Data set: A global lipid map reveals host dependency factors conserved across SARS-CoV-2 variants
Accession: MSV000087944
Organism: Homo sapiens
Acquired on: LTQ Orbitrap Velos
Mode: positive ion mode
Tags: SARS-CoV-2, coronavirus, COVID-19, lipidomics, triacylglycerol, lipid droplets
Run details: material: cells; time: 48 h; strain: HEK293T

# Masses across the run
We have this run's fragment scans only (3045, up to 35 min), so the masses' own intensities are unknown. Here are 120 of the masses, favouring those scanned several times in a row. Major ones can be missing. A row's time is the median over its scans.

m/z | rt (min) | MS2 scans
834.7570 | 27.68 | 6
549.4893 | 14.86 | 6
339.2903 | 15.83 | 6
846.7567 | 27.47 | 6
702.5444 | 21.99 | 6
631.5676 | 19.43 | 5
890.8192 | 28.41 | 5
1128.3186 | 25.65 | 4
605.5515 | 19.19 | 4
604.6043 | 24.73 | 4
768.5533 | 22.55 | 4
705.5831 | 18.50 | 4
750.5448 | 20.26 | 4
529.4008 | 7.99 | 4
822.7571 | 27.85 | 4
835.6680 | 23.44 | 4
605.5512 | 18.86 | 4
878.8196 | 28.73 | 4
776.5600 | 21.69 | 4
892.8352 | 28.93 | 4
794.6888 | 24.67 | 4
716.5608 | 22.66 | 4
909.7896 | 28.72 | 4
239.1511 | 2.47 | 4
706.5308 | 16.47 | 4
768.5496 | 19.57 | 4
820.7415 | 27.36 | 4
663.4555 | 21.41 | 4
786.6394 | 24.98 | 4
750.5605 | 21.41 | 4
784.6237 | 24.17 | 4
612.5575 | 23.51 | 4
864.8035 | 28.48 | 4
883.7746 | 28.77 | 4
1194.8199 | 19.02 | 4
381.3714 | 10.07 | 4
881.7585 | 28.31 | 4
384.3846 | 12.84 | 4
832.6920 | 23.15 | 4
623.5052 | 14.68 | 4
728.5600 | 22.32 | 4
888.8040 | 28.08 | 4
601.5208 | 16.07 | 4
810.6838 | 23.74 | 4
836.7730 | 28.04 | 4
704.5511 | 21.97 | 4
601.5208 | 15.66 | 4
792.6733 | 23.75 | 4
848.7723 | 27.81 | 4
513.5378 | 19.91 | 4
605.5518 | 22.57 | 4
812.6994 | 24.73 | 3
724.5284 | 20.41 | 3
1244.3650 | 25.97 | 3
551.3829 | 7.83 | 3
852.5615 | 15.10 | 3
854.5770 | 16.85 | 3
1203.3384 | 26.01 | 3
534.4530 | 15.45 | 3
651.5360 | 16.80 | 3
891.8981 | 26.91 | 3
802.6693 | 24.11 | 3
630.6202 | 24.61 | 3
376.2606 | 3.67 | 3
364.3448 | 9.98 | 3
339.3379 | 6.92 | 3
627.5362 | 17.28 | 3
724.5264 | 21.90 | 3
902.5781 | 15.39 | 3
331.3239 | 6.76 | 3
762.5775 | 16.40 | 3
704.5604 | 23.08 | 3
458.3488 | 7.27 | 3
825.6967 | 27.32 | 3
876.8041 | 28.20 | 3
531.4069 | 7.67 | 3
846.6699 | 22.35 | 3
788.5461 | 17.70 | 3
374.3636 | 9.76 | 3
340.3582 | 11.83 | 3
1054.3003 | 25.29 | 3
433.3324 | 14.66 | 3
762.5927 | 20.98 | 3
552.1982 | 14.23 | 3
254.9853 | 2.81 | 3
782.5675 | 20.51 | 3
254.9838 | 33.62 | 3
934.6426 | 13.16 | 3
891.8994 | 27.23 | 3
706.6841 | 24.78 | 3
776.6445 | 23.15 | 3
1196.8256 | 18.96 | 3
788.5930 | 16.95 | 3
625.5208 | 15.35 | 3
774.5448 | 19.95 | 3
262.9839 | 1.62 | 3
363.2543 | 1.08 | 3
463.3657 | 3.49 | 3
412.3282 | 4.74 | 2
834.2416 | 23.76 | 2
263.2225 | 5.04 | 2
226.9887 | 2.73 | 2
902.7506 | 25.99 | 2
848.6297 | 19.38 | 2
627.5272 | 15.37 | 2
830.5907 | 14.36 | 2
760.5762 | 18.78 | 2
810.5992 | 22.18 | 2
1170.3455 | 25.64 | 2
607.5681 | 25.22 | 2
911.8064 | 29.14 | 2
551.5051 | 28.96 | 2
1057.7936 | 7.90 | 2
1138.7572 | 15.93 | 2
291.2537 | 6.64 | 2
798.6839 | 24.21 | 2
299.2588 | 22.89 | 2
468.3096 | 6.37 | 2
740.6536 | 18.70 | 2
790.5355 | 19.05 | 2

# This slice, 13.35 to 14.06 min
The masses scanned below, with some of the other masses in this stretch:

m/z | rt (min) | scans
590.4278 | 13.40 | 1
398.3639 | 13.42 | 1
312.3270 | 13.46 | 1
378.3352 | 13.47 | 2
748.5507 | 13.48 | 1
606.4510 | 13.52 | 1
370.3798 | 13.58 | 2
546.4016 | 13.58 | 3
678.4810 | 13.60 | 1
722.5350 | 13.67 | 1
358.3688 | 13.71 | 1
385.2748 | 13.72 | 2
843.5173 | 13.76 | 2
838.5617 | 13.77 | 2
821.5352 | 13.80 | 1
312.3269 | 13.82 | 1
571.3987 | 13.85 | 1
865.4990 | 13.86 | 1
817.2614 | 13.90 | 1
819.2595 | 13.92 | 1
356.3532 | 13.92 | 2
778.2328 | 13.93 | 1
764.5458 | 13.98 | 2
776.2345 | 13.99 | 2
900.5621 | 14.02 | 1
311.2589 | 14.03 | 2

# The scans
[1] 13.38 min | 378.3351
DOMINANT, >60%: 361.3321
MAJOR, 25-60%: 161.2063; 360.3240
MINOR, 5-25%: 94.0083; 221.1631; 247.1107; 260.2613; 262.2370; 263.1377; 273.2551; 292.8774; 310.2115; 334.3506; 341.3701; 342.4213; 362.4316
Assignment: The ion is C22H45NNaO2+. Another ion of the same compound would help confirm this.

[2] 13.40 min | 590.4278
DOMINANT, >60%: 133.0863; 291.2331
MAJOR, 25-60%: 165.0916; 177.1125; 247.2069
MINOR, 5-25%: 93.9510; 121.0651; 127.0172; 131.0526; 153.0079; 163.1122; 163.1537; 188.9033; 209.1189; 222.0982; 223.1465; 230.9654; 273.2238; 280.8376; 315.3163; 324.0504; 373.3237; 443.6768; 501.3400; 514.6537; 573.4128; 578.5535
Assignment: Peaks explained: 291.2331 C19H31O2+, 247.2069 C17H27O+, 165.0916 C10H13O2+. [M+NH4]+ of C31H56O9; a weak lead is CCCCCCCCCc1ccc(OCCOCCOCCOCCOCCOCCOCCOCCO)cc1 or something close to it.
Chance of each structure for C31H56O9 [M+NH4]+:
  CCCCCCCCCc1ccc(OCCOCCOCCOCCOCCOCCOCCOCCO)cc1: 33%
  CCC(C)CCC(CC)c1ccc(OCCOCCOCCOCCOCCOCCOCCOCCO)cc1: 4%
  CCCCCCC(C)(C)c1ccc(OCCOCCOCCOCCOCCOCCOCCOCCO)cc1: 4%
  CCCCC(CCCC)c1ccc(OCCOCCOCCOCCOCCOCCOCCOCCO)cc1: 3%
  something else: 56%

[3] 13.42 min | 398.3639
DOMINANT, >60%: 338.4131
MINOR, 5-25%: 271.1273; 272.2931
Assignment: Best ion formula, uncertain: C24H48NO3+. This scan alone may not settle the call. Some main peaks are unassigned, so the spectrum may be mixed.

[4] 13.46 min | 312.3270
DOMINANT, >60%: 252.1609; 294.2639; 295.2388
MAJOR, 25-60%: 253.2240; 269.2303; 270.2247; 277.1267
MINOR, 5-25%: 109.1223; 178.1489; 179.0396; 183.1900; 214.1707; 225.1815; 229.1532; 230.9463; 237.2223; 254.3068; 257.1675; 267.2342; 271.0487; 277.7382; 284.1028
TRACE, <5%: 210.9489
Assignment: Best ion formula, uncertain: C20H42NO+. This scan alone may not settle the call. Some main peaks are unassigned, so the spectrum may be mixed.

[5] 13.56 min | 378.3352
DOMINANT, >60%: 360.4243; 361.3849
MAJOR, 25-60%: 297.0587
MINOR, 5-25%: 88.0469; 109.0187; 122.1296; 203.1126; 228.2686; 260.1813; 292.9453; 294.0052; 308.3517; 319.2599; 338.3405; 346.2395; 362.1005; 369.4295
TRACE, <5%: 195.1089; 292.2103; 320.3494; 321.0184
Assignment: Best ion formula, uncertain: C22H45NNaO2+. Another ion of the same compound would help confirm this. Some main peaks are unassigned, so the spectrum may be mixed.

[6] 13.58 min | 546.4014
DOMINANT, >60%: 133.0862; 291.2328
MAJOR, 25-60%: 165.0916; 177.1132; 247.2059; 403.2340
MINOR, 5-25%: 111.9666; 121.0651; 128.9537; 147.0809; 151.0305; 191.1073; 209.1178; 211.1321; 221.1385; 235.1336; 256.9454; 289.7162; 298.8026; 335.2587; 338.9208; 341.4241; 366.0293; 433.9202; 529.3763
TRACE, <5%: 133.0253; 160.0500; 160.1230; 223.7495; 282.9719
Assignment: Losses from the precursor: NH3 to 529.3763. [M+NH4]+ of C29H52O8; a weak lead is CCCCCCCCCc1ccc(OCCOCCOCCOCCOCCOCCOCCO)cc1 or something close to it.
Chance of each structure for C29H52O8 [M+NH4]+:
  CCCCCCCCCc1ccc(OCCOCCOCCOCCOCCOCCOCCO)cc1: 21%
  CCCCCCC(C)(C)c1ccc(OCCOCCOCCOCCOCCOCCOCCO)cc1: 17%
  something else: 62%

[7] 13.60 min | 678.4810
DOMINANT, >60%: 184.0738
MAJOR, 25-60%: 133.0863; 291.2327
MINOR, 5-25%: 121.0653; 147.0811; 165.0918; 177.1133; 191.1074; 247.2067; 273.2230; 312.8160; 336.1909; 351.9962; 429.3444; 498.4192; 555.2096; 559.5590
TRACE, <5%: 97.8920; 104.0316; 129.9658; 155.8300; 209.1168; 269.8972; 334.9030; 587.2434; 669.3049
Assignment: Fragments with one fitting formula: 165.0918 C10H13O2+, 133.0863 C6H13O3+, 121.0653 C8H9O+.

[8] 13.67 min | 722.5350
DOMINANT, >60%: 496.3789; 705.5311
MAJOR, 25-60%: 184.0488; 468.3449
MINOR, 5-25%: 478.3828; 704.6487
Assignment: Probably PS O-32:0, C38H76NO9P, as [M+H]+. This scan alone may not settle the call.

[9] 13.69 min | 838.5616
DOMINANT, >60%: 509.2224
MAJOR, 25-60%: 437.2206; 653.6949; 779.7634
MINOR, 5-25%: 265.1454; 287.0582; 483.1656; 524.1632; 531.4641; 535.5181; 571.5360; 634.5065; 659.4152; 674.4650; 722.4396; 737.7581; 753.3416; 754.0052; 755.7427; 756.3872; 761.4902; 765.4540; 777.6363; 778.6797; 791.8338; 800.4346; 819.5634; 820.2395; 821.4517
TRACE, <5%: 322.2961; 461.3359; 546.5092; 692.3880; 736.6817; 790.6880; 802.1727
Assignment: Best ion formula, uncertain: C46H81NO10P+.

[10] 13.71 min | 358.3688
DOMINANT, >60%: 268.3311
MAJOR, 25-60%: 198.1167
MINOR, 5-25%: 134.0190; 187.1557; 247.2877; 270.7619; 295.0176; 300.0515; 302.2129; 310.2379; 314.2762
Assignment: Best ion formula, uncertain: C22H48NO2+.

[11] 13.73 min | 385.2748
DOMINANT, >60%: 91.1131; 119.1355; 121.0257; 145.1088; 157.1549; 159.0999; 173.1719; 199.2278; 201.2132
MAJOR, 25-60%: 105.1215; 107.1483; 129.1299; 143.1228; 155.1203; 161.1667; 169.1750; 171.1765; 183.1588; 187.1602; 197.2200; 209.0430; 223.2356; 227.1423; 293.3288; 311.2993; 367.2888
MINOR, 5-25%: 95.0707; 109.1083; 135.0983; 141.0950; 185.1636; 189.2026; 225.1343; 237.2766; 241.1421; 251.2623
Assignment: The ion is C25H37O3+. This scan alone may not settle the call. Some main peaks are unassigned, so the spectrum may be mixed.

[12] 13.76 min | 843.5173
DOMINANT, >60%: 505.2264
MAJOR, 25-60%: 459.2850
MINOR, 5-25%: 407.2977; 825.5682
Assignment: Best ion formula, uncertain: C46H77NaO10P+. This scan alone may not settle the call. Some main peaks are unassigned, so the spectrum may be mixed.

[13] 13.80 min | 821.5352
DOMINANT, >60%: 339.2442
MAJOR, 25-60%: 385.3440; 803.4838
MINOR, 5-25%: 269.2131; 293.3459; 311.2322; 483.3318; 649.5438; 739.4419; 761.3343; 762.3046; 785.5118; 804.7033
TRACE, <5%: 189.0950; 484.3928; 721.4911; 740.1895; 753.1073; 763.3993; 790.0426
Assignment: The ion is C46H78O10P+. This scan alone may not settle the call.

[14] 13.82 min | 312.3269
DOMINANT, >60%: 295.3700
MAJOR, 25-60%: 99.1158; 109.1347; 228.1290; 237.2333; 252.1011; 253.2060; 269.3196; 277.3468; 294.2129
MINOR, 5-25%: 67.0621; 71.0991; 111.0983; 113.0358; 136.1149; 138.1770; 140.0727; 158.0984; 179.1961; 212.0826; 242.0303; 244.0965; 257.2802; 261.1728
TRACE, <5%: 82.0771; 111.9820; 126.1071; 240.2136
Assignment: Best ion formula, uncertain: C20H42NO+. Some main peaks are unassigned, so the spectrum may be mixed.

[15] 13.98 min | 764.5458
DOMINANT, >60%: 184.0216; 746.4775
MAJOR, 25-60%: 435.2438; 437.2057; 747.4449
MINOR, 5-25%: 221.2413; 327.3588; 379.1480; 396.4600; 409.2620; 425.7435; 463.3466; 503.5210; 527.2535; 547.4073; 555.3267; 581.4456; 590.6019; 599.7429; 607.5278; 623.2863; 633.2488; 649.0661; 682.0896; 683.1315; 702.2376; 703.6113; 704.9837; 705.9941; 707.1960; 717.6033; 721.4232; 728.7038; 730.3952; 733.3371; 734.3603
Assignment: Best ion formula, uncertain: C40H79NO10P+.

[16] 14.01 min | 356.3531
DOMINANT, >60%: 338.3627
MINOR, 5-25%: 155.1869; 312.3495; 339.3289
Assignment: The ion is C22H46NO2+. Some main peaks are unassigned, so the spectrum may be mixed.

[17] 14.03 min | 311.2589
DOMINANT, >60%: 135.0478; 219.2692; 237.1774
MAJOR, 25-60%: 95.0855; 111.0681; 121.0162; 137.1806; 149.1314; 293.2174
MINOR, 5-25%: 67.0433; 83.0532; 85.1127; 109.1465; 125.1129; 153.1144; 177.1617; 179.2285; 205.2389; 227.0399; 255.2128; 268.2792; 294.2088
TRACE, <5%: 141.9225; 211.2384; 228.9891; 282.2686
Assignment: Best ion formula, uncertain: C19H35O3+. Some main peaks are unassigned, so the spectrum may be mixed.

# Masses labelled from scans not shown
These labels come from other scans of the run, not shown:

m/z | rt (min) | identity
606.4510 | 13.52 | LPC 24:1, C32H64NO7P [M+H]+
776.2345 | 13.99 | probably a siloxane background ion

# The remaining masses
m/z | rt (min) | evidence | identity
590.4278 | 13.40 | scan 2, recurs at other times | tentatively CCCCCCCCCc1ccc(OCCOCCOCCOCCOCCOCCOCCOCCO)cc1 or an isomer, C31H56O9 [M+NH4]+, usually a lab contaminant (perhaps background, or a peak's tail)
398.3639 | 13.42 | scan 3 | tentatively C24H48NO3+ (the spectrum may be mixed)
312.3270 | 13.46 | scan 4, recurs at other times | tentatively C20H42NO+ (the spectrum may be mixed) (perhaps background, or a peak's tail)
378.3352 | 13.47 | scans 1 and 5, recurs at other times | probably C22H45NNaO2+ (perhaps background, or a peak's tail)
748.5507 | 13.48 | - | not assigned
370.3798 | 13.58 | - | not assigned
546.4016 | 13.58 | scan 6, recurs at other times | tentatively CCCCCCCCCc1ccc(OCCOCCOCCOCCOCCOCCOCCO)cc1 or an isomer, C29H52O8 [M+NH4]+, usually a lab contaminant (perhaps background, or a peak's tail)
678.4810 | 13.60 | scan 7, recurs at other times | not assigned (perhaps background, or a peak's tail)
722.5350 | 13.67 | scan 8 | likely PS O-32:0, C38H76NO9P [M+H]+
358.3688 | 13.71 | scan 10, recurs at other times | tentatively C22H48NO2+ (perhaps background, or a peak's tail)
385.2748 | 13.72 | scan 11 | probably C25H37O3+ (the spectrum may be mixed)
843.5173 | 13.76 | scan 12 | tentatively C46H77NaO10P+ (the spectrum may be mixed)
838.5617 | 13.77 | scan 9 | tentatively C46H81NO10P+
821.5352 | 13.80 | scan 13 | probably C46H78O10P+
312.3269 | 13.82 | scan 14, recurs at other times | tentatively C20H42NO+ (the spectrum may be mixed) (perhaps background, or a peak's tail)
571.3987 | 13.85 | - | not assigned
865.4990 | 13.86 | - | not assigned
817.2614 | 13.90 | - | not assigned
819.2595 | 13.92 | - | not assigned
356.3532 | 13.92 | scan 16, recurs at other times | probably C22H46NO2+ (the spectrum may be mixed) (perhaps background, or a peak's tail)
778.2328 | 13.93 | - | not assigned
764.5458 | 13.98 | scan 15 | tentatively C40H79NO10P+
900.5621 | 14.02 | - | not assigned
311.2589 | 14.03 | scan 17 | tentatively C19H35O3+ (the spectrum may be mixed)